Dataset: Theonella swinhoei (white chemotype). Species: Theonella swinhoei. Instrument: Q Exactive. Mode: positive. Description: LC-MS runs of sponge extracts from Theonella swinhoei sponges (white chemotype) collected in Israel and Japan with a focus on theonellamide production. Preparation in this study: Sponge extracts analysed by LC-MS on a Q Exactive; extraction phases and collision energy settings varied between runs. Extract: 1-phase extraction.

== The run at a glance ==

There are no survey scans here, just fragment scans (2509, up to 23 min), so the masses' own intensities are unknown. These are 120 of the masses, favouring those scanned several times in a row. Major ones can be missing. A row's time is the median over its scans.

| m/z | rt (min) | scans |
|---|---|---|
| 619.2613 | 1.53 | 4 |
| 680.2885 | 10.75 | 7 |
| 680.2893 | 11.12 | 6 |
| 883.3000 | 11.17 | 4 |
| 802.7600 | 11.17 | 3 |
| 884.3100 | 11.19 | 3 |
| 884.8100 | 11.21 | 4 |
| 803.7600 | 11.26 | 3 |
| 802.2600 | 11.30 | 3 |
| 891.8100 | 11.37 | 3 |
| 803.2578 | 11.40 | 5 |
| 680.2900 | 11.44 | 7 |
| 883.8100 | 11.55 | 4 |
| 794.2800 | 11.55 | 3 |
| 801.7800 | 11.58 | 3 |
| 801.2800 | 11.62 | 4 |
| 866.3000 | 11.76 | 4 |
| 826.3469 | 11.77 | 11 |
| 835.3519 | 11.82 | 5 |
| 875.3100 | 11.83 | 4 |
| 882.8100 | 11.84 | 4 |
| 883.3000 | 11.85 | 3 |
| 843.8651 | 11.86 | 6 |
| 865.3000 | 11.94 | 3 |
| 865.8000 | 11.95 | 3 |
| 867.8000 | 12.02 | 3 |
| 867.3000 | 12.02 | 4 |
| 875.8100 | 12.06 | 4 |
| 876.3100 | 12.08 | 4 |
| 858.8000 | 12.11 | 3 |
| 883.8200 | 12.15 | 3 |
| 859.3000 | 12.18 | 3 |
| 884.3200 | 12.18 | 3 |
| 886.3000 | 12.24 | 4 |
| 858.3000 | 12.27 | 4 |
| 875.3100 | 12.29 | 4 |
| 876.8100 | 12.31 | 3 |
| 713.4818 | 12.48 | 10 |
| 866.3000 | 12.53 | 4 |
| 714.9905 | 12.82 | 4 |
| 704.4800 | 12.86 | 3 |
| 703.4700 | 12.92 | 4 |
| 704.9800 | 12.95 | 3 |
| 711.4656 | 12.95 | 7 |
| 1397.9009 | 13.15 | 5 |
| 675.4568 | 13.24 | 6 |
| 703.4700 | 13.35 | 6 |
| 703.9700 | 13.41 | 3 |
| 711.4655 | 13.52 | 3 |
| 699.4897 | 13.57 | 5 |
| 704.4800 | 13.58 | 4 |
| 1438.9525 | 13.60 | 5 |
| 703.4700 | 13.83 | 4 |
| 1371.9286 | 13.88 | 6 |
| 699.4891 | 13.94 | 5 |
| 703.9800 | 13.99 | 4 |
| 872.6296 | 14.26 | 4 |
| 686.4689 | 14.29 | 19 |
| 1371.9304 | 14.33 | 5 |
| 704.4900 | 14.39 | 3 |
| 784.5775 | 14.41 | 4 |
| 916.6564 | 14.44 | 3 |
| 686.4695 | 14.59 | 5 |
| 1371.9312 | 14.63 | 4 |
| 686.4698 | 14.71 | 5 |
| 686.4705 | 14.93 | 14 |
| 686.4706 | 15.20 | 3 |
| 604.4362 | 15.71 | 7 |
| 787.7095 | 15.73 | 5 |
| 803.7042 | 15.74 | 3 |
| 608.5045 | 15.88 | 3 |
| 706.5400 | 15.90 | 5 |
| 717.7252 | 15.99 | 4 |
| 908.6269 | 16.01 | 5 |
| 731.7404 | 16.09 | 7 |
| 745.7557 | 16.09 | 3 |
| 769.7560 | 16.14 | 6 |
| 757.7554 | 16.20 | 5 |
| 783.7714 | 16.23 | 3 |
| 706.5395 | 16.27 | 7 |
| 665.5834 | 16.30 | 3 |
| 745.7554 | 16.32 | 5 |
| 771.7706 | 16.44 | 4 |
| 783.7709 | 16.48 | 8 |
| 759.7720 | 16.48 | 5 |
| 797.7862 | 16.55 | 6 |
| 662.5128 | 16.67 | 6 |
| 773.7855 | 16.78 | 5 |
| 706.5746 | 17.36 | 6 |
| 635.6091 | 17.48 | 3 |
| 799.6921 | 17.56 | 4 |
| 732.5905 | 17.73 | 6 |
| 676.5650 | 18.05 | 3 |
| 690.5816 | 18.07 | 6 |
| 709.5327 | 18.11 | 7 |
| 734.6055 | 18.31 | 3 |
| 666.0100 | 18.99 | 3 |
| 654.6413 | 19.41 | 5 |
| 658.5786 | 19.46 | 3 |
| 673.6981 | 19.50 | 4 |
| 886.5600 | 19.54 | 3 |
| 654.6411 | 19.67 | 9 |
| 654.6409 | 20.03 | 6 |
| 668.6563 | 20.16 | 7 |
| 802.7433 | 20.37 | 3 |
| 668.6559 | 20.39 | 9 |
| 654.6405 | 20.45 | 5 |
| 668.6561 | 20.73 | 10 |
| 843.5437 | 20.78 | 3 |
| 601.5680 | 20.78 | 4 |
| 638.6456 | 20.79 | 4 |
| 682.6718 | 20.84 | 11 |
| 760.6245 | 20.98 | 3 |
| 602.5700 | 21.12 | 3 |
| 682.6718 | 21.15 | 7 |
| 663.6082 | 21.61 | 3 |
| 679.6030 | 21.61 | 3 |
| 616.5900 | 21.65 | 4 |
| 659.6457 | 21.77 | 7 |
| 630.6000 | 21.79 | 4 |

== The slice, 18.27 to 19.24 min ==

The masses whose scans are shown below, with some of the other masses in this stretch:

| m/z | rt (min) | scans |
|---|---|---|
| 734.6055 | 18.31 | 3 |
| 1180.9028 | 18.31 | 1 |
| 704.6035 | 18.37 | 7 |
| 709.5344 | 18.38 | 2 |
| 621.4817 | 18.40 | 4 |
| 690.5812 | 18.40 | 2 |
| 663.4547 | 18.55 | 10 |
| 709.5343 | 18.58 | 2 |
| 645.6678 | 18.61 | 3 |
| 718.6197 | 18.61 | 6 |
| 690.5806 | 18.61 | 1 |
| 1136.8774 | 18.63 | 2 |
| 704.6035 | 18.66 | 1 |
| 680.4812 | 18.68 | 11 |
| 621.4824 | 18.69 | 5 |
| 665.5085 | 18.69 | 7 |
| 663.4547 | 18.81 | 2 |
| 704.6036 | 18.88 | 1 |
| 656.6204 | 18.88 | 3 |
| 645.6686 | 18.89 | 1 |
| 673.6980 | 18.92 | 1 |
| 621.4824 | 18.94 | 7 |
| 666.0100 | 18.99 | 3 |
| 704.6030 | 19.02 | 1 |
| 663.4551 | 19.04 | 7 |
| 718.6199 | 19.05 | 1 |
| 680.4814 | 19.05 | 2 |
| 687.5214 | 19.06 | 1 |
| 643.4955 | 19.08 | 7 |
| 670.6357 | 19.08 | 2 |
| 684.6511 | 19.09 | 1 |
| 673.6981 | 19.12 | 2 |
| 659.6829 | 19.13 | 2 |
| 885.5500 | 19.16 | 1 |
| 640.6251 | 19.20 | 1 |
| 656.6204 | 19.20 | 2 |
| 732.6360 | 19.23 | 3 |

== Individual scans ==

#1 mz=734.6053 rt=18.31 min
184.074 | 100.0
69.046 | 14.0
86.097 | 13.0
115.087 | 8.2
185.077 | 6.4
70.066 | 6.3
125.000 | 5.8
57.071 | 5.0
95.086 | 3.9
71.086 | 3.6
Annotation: Level 3: PC O-33:0 | C41H84NO7P | [M+H]+.
Peaks:
57.071 C4H9+
70.066 C4H8N+
86.097 C5H12N+
125.000 C2H6O4P+
184.074 C5H15NO4P+

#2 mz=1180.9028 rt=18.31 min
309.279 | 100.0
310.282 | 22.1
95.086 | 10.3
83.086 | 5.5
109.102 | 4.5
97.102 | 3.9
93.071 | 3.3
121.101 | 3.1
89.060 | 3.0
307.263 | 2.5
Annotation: Ion formula probably C64H126NO17+. (p = 0.57).
Candidates for C64H122O17 [M+NH4]+, with the chance of each:
0.17 CCCCCCCCC=CCCCCCCCC(=O)OCCOCCOCCOCCOCCOCCOCCOCCOCCOCCOCCOCCOCCOCCOC(=O)CCCCCCCC=CCCCCCCCC (in silico)
0.83 other
Peaks:
83.086 C6H11+
95.086 C7H11+
109.102 C8H13+
309.279 C20H37O2+

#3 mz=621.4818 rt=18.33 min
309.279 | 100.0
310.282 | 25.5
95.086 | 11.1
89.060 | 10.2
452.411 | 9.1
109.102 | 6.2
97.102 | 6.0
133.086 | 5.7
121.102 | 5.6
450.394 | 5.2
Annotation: Low-mass fragments fit 133.086 C6H13O3+, 109.102 C8H13+, 97.102 C7H13+, 95.086 C7H11+, 89.060 C4H9O2+.

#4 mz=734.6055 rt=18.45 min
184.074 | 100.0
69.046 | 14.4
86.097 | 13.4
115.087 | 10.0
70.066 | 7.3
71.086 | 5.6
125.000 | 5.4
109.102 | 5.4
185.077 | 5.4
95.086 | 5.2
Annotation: ether phosphatidylcholine; PC O-33:0; C41H84NO7P; [M+H]+. Only the total of carbons and double bonds is known.
Peaks:
70.066 C4H8N+
71.086 C5H11+
86.097 C5H12N+
95.086 C7H11+
109.102 C8H13+
125.000 C2H6O4P+
184.074 C5H15NO4P+

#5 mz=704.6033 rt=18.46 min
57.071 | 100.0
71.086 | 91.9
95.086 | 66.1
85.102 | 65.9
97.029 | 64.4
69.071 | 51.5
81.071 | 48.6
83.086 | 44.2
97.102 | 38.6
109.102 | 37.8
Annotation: Composition C40H82NO8+; not identified further. (p = 0.97).
Peaks:
57.071 C4H9+
69.071 C5H9+
71.086 C5H11+
81.071 C6H9+
83.086 C6H11+
85.102 C6H13+
95.086 C7H11+
97.029 C5H5O2+
97.102 C7H13+
109.102 C8H13+

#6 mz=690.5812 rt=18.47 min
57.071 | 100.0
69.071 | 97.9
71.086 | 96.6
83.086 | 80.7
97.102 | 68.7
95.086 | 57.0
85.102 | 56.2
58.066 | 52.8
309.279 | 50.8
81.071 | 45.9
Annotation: Formula candidates: C46H76NO3+, score 0.64. If C46H76NO3+: assigned ions: 309.279 C20H37O2+, 97.102 C7H13+, 95.086 C7H11+, 85.102 C6H13+, 83.086 C6H11+, 81.071 C6H9+, 71.086 C5H11+, 69.071 C5H9+, 57.071 C4H9+.

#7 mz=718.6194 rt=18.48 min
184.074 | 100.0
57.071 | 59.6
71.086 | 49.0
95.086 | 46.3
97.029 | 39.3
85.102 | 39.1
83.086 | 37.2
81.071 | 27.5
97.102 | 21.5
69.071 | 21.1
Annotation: Low-mass fragments fit 97.102 C7H13+, 97.029 C5H5O2+, 95.086 C7H11+, 85.102 C6H13+, 83.086 C6H11+, 81.071 C6H9+, 71.086 C5H11+, 69.071 C5H9+, 57.071 C4H9+.

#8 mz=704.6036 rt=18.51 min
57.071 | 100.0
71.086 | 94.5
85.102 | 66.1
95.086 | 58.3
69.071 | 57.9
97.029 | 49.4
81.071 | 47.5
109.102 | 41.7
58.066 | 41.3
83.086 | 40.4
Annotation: Composition C40H82NO8+; not identified further. (p = 0.97).
Peaks:
57.071 C4H9+
69.071 C5H9+
71.086 C5H11+
81.071 C6H9+
83.086 C6H11+
85.102 C6H13+
95.086 C7H11+
97.029 C5H5O2+
109.102 C8H13+

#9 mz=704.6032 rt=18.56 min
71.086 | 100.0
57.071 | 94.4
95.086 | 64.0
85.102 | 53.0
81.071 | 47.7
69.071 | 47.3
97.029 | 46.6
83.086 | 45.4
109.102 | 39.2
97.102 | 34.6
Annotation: Composition C40H82NO8+; not identified further. (p = 0.97).
Peaks:
57.071 C4H9+
69.071 C5H9+
71.086 C5H11+
81.071 C6H9+
83.086 C6H11+
85.102 C6H13+
95.086 C7H11+
97.029 C5H5O2+
97.102 C7H13+
109.102 C8H13+

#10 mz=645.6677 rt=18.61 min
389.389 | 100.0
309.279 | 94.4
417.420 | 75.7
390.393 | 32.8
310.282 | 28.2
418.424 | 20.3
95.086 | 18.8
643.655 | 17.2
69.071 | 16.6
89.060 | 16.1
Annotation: Low-mass fragments fit 95.086 C7H11+, 89.060 C4H9O2+, 69.071 C5H9+.

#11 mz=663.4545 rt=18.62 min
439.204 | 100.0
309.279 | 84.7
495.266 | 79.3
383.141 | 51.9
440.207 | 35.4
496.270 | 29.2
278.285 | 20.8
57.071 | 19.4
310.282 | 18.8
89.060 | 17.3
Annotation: Likely formula C42H63O4P ([M+H]+, ion C42H64O4P+). (p = 0.86).
Peaks:
57.071 C4H9+
383.141 C22H24O4P+
439.204 C26H32O4P+
495.266 C30H40O4P+

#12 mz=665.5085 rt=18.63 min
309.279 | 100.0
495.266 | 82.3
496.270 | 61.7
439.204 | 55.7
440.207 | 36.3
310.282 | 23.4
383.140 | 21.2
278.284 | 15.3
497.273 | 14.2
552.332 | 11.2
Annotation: Unknown.

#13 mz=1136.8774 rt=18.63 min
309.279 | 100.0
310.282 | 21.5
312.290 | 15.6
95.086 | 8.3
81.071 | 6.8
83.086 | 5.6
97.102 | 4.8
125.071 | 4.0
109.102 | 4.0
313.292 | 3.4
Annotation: Low-mass fragments fit 95.086 C7H11+, 83.086 C6H11+, 81.071 C6H9+.

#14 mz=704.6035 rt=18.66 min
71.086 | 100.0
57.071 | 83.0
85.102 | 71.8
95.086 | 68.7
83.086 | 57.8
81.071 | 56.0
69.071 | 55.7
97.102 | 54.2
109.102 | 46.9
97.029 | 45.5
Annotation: Composition C40H82NO8+; not identified further. (p = 0.97).
Peaks:
57.071 C4H9+
69.071 C5H9+
71.086 C5H11+
81.071 C6H9+
83.086 C6H11+
85.102 C6H13+
95.086 C7H11+
97.029 C5H5O2+
97.102 C7H13+
109.102 C8H13+

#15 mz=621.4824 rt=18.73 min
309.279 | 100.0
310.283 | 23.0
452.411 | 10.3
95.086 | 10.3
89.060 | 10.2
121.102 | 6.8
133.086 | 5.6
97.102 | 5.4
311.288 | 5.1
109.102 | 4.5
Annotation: Low-mass fragments fit 133.086 C6H13O3+, 97.102 C7H13+, 95.086 C7H11+, 89.060 C4H9O2+.

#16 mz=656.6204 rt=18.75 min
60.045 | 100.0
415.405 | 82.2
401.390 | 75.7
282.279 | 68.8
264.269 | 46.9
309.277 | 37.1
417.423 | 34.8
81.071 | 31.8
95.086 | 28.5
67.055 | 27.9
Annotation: Low-mass fragments fit 95.086 C7H11+, 81.071 C6H9+, 67.055 C5H7+, 60.045 C2H6NO+. Formula candidates: C40H82NO5+, score 0.37.

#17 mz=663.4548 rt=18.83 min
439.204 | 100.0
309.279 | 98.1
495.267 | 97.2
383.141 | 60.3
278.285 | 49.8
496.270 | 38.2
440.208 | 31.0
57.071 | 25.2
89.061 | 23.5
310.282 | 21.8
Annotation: Composition C42H64O4P+; not identified further. (p = 0.95).
Candidates for C42H63O4P [M+H]+, with the chance of each:
0.14 Tris(2,4-di-tert-butylphenyl)phosphate, CC(C)(C)c1ccc(OP(=O)(Oc2ccc(C(C)(C)C)cc2C(C)(C)C)Oc2ccc(C(C)(C)C)cc2C(C)(C)C)c(C(C)(C)C)c1
0.86 other
Peaks:
57.071 C4H9+
383.141 C22H24O4P+
439.204 C26H32O4P+
495.267 C30H40O4P+

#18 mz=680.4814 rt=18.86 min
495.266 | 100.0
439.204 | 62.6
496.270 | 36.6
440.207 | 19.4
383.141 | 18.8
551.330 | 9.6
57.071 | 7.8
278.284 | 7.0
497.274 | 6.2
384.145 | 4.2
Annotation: Tentatively Tris(2,4-di-tert-butylphenyl)phosphate, CC(C)(C)c1ccc(OP(=O)(Oc2ccc(C(C)(C)C)cc2C(C)(C)C)Oc2ccc(C(C)(C)C)cc2C(C)(C)C)c(C(C)(C)C)c1 or a related isomer (C42H63O4P, [M+NH4]+). (p = 0.61).
Candidates for C42H63O4P [M+NH4]+, with the chance of each:
0.47 Tris(2,4-di-tert-butylphenyl)phosphate, CC(C)(C)c1ccc(OP(=O)(Oc2ccc(C(C)(C)C)cc2C(C)(C)C)Oc2ccc(C(C)(C)C)cc2C(C)(C)C)c(C(C)(C)C)c1
0.03 tris(3,5-ditert-butylphenyl) phosphate, CC(C)(C)c1cc(OP(=O)(Oc2cc(C(C)(C)C)cc(C(C)(C)C)c2)Oc2cc(C(C)(C)C)cc(C(C)(C)C)c2)cc(C(C)(C)C)c1
0.50 other
Peaks:
57.071 C4H9+
278.284 C19H36N+
383.141 C22H24O4P+
439.204 C26H32O4P+
495.266 C30H40O4P+
551.330 C34H48O4P+

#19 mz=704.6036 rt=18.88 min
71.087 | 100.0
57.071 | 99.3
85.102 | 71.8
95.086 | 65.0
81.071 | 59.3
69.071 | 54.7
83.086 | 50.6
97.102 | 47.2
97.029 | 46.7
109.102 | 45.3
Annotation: Composition C40H82NO8+; not identified further. (p = 0.97).
Peaks:
57.071 C4H9+
69.071 C5H9+
71.087 C5H11+
81.071 C6H9+
83.086 C6H11+
85.102 C6H13+
95.086 C7H11+
97.029 C5H5O2+
97.102 C7H13+
109.102 C8H13+

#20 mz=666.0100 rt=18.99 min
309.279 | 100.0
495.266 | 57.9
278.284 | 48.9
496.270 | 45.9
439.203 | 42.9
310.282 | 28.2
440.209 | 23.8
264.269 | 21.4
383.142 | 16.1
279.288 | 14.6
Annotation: Unassigned.

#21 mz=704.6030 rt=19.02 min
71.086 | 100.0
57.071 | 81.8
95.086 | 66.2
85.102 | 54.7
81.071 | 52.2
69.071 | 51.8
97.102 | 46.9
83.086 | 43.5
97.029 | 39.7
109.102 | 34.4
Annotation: Composition C40H82NO8+; not identified further. (p = 0.97).
Peaks:
57.071 C4H9+
69.071 C5H9+
71.086 C5H11+
81.071 C6H9+
83.086 C6H11+
85.102 C6H13+
95.086 C7H11+
97.029 C5H5O2+
97.102 C7H13+
109.102 C8H13+

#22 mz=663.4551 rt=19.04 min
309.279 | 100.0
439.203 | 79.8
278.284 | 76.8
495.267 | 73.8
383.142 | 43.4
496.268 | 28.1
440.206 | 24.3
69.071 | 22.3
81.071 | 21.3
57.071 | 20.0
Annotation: Likely formula C42H63O4P ([M+H]+, ion C42H64O4P+). (p = 0.75).
Peaks:
57.071 C4H9+
69.071 C5H9+
81.071 C6H9+
383.142 C22H24O4P+
439.203 C26H32O4P+
495.267 C30H40O4P+

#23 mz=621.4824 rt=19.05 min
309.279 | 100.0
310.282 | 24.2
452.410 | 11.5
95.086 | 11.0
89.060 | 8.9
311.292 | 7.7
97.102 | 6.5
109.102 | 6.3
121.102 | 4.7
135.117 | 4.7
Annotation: Low-mass fragments fit 109.102 C8H13+, 97.102 C7H13+, 95.086 C7H11+, 89.060 C4H9O2+.

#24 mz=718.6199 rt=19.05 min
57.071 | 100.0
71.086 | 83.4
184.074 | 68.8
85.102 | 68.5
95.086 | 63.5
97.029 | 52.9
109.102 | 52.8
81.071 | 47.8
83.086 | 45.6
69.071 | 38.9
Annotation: Low-mass fragments fit 109.102 C8H13+, 97.029 C5H5O2+, 95.086 C7H11+, 85.102 C6H13+, 83.086 C6H11+, 81.071 C6H9+, 71.086 C5H11+, 69.071 C5H9+.

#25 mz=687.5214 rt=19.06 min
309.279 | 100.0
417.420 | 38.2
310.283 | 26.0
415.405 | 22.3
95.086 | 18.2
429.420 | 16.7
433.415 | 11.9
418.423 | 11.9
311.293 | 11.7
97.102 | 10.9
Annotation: Low-mass fragments fit 97.102 C7H13+, 95.086 C7H11+.

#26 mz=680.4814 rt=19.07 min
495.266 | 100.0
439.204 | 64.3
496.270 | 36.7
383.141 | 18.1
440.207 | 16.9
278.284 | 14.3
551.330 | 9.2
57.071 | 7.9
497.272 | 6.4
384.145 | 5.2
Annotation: Ion formula probably C42H67NO4P+. This ion alone may not settle the call. (p = 0.57).
Peaks:
57.071 C4H9+
278.284 C19H36N+
383.141 C22H24O4P+
439.204 C26H32O4P+
495.266 C30H40O4P+
551.330 C34H48O4P+

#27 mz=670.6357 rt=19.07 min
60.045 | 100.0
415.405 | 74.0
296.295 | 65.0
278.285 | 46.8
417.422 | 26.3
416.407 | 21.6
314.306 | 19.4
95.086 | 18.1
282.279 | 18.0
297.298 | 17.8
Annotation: Probably Cer 41:0;O4, C41H83NO5, as [M+H]+. (p = 0.78).
Peaks:
60.045 C2H6NO+
95.086 C7H11+
278.285 C19H36N+
282.279 C18H36NO+
296.295 C19H38NO+
314.306 C19H40NO2+

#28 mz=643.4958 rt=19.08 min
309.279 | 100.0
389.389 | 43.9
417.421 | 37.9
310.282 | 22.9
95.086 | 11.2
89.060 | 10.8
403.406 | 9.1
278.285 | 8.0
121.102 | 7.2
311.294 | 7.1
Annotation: Low-mass fragments fit 95.086 C7H11+, 89.060 C4H9O2+.

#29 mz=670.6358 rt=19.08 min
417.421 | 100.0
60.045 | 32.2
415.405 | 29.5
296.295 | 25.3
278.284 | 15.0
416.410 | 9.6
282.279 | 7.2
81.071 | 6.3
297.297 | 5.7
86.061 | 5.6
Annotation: Ion formula probably C41H84NO5+. (p = 0.79).
Peaks:
60.045 C2H6NO+
81.071 C6H9+
86.061 C4H8NO+
278.284 C19H36N+
282.279 C18H36NO+
296.295 C19H38NO+

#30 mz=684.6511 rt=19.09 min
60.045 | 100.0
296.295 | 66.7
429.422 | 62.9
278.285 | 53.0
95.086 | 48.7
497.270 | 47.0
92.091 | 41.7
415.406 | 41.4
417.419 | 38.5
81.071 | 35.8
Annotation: A weak lead: Cer 42:0;O4, C42H85NO5, [M+H]+. (p = 0.79).
Peaks:
60.045 C2H6NO+
81.071 C6H9+
95.086 C7H11+
278.285 C19H36N+
296.295 C19H38NO+

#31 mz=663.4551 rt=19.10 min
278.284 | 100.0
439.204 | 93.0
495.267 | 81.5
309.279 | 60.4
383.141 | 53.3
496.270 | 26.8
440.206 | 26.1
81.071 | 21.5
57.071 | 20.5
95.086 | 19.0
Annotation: Ion formula probably C42H64O4P+. (p = 0.81).
Candidates for C42H63O4P [M+H]+, with the chance of each:
0.15 Tris(2,4-di-tert-butylphenyl)phosphate, CC(C)(C)c1ccc(OP(=O)(Oc2ccc(C(C)(C)C)cc2C(C)(C)C)Oc2ccc(C(C)(C)C)cc2C(C)(C)C)c(C(C)(C)C)c1
0.85 other
Peaks:
57.071 C4H9+
81.071 C6H9+
95.086 C7H11+
383.141 C22H24O4P+
439.204 C26H32O4P+
495.267 C30H40O4P+

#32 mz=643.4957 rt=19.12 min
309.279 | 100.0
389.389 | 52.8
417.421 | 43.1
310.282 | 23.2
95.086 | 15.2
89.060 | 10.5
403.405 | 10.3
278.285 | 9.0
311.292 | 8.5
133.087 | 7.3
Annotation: Low-mass fragments fit 133.087 C6H13O3+, 95.086 C7H11+, 89.060 C4H9O2+.

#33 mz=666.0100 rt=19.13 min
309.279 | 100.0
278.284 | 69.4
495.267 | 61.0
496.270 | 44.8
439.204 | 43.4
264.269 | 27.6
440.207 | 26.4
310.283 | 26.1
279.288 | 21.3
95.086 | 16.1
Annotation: Low-mass fragments fit 95.086 C7H11+.

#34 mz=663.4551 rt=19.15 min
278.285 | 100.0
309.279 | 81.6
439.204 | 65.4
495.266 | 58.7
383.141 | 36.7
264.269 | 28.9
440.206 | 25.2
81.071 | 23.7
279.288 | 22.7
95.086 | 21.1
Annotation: Ion formula probably C42H64O4P+. A better scan would help confirm this.

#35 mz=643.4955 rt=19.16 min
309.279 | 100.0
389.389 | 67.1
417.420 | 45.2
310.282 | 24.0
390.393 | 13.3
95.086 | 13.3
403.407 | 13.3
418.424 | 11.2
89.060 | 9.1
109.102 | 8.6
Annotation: Low-mass fragments fit 109.102 C8H13+, 95.086 C7H11+, 89.060 C4H9O2+.

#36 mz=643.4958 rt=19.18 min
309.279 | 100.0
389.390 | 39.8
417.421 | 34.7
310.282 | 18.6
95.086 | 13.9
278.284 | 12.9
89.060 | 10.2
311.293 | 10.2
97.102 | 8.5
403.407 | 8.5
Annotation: Low-mass fragments fit 97.102 C7H13+, 95.086 C7H11+, 89.060 C4H9O2+.

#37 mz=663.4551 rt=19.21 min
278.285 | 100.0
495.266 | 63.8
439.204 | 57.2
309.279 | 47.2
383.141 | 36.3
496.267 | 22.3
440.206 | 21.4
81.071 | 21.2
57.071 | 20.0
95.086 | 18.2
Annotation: Ion formula probably C42H64O4P+. A better scan would help confirm this. (p = 0.76).
Candidates for C42H63O4P [M+H]+, with the chance of each:
0.11 Tris(2,4-di-tert-butylphenyl)phosphate, CC(C)(C)c1ccc(OP(=O)(Oc2ccc(C(C)(C)C)cc2C(C)(C)C)Oc2ccc(C(C)(C)C)cc2C(C)(C)C)c(C(C)(C)C)c1
0.89 other
Peaks:
57.071 C4H9+
81.071 C6H9+
95.086 C7H11+
383.141 C22H24O4P+
439.204 C26H32O4P+
495.266 C30H40O4P+

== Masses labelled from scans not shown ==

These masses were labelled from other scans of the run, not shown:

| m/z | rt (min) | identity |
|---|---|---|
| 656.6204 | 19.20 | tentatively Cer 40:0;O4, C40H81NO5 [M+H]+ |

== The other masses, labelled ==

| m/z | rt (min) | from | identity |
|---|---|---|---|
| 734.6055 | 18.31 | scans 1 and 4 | PC O-33:0, C41H84NO7P [M+H]+ |
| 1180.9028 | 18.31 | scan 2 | tentatively C64H126NO17+ |
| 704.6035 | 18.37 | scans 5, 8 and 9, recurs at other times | C40H82NO8+ (perhaps background, or a peak's tail) |
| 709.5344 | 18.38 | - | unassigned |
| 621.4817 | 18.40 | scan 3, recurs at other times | unassigned (perhaps background, or a peak's tail) |
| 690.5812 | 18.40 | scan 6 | unassigned |
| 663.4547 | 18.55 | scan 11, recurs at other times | probably C42H63O4P [M+H]+ (perhaps background, or a peak's tail) |
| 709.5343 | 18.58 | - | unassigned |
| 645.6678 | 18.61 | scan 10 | unassigned |
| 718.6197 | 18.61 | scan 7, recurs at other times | unassigned (perhaps background, or a peak's tail) |
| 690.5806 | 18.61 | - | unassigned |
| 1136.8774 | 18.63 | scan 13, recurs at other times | unassigned (perhaps background, or a peak's tail) |
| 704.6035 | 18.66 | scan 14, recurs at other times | C40H82NO8+ (perhaps background, or a peak's tail) |
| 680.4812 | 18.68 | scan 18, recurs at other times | tentatively Tris(2,4-di-tert-butylphenyl)phosphate or an isomer, C42H63O4P [M+NH4]+, usually a lab contaminant (perhaps background, or a peak's tail) |
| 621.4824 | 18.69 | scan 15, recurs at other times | unassigned (perhaps background, or a peak's tail) |
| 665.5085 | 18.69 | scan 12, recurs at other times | unassigned (perhaps background, or a peak's tail) |
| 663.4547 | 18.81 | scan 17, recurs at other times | C42H64O4P+ (perhaps background, or a peak's tail) |
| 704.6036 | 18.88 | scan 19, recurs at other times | C40H82NO8+ (perhaps background, or a peak's tail) |
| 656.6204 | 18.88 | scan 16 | unassigned |
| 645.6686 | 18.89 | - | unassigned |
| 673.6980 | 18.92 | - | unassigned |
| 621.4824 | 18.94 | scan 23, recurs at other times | unassigned (perhaps background, or a peak's tail) |
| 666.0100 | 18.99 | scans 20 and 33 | unassigned |
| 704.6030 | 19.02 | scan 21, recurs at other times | C40H82NO8+ (perhaps background, or a peak's tail) |
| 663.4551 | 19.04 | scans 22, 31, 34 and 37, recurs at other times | probably C42H63O4P [M+H]+ (perhaps background, or a peak's tail) |
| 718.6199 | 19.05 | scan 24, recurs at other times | unassigned (perhaps background, or a peak's tail) |
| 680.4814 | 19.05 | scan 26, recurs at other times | tentatively C42H67NO4P+ (perhaps background, or a peak's tail) |
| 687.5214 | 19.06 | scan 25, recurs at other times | unassigned (perhaps background, or a peak's tail) |
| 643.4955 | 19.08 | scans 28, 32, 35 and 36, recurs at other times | unassigned (perhaps background, or a peak's tail) |
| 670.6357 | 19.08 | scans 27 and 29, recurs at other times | likely Cer 41:0;O4, C41H83NO5 [M+H]+ (perhaps background, or a peak's tail) |
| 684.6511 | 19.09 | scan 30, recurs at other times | tentatively Cer 42:0;O4, C42H85NO5 [M+H]+ (perhaps background, or a peak's tail) |
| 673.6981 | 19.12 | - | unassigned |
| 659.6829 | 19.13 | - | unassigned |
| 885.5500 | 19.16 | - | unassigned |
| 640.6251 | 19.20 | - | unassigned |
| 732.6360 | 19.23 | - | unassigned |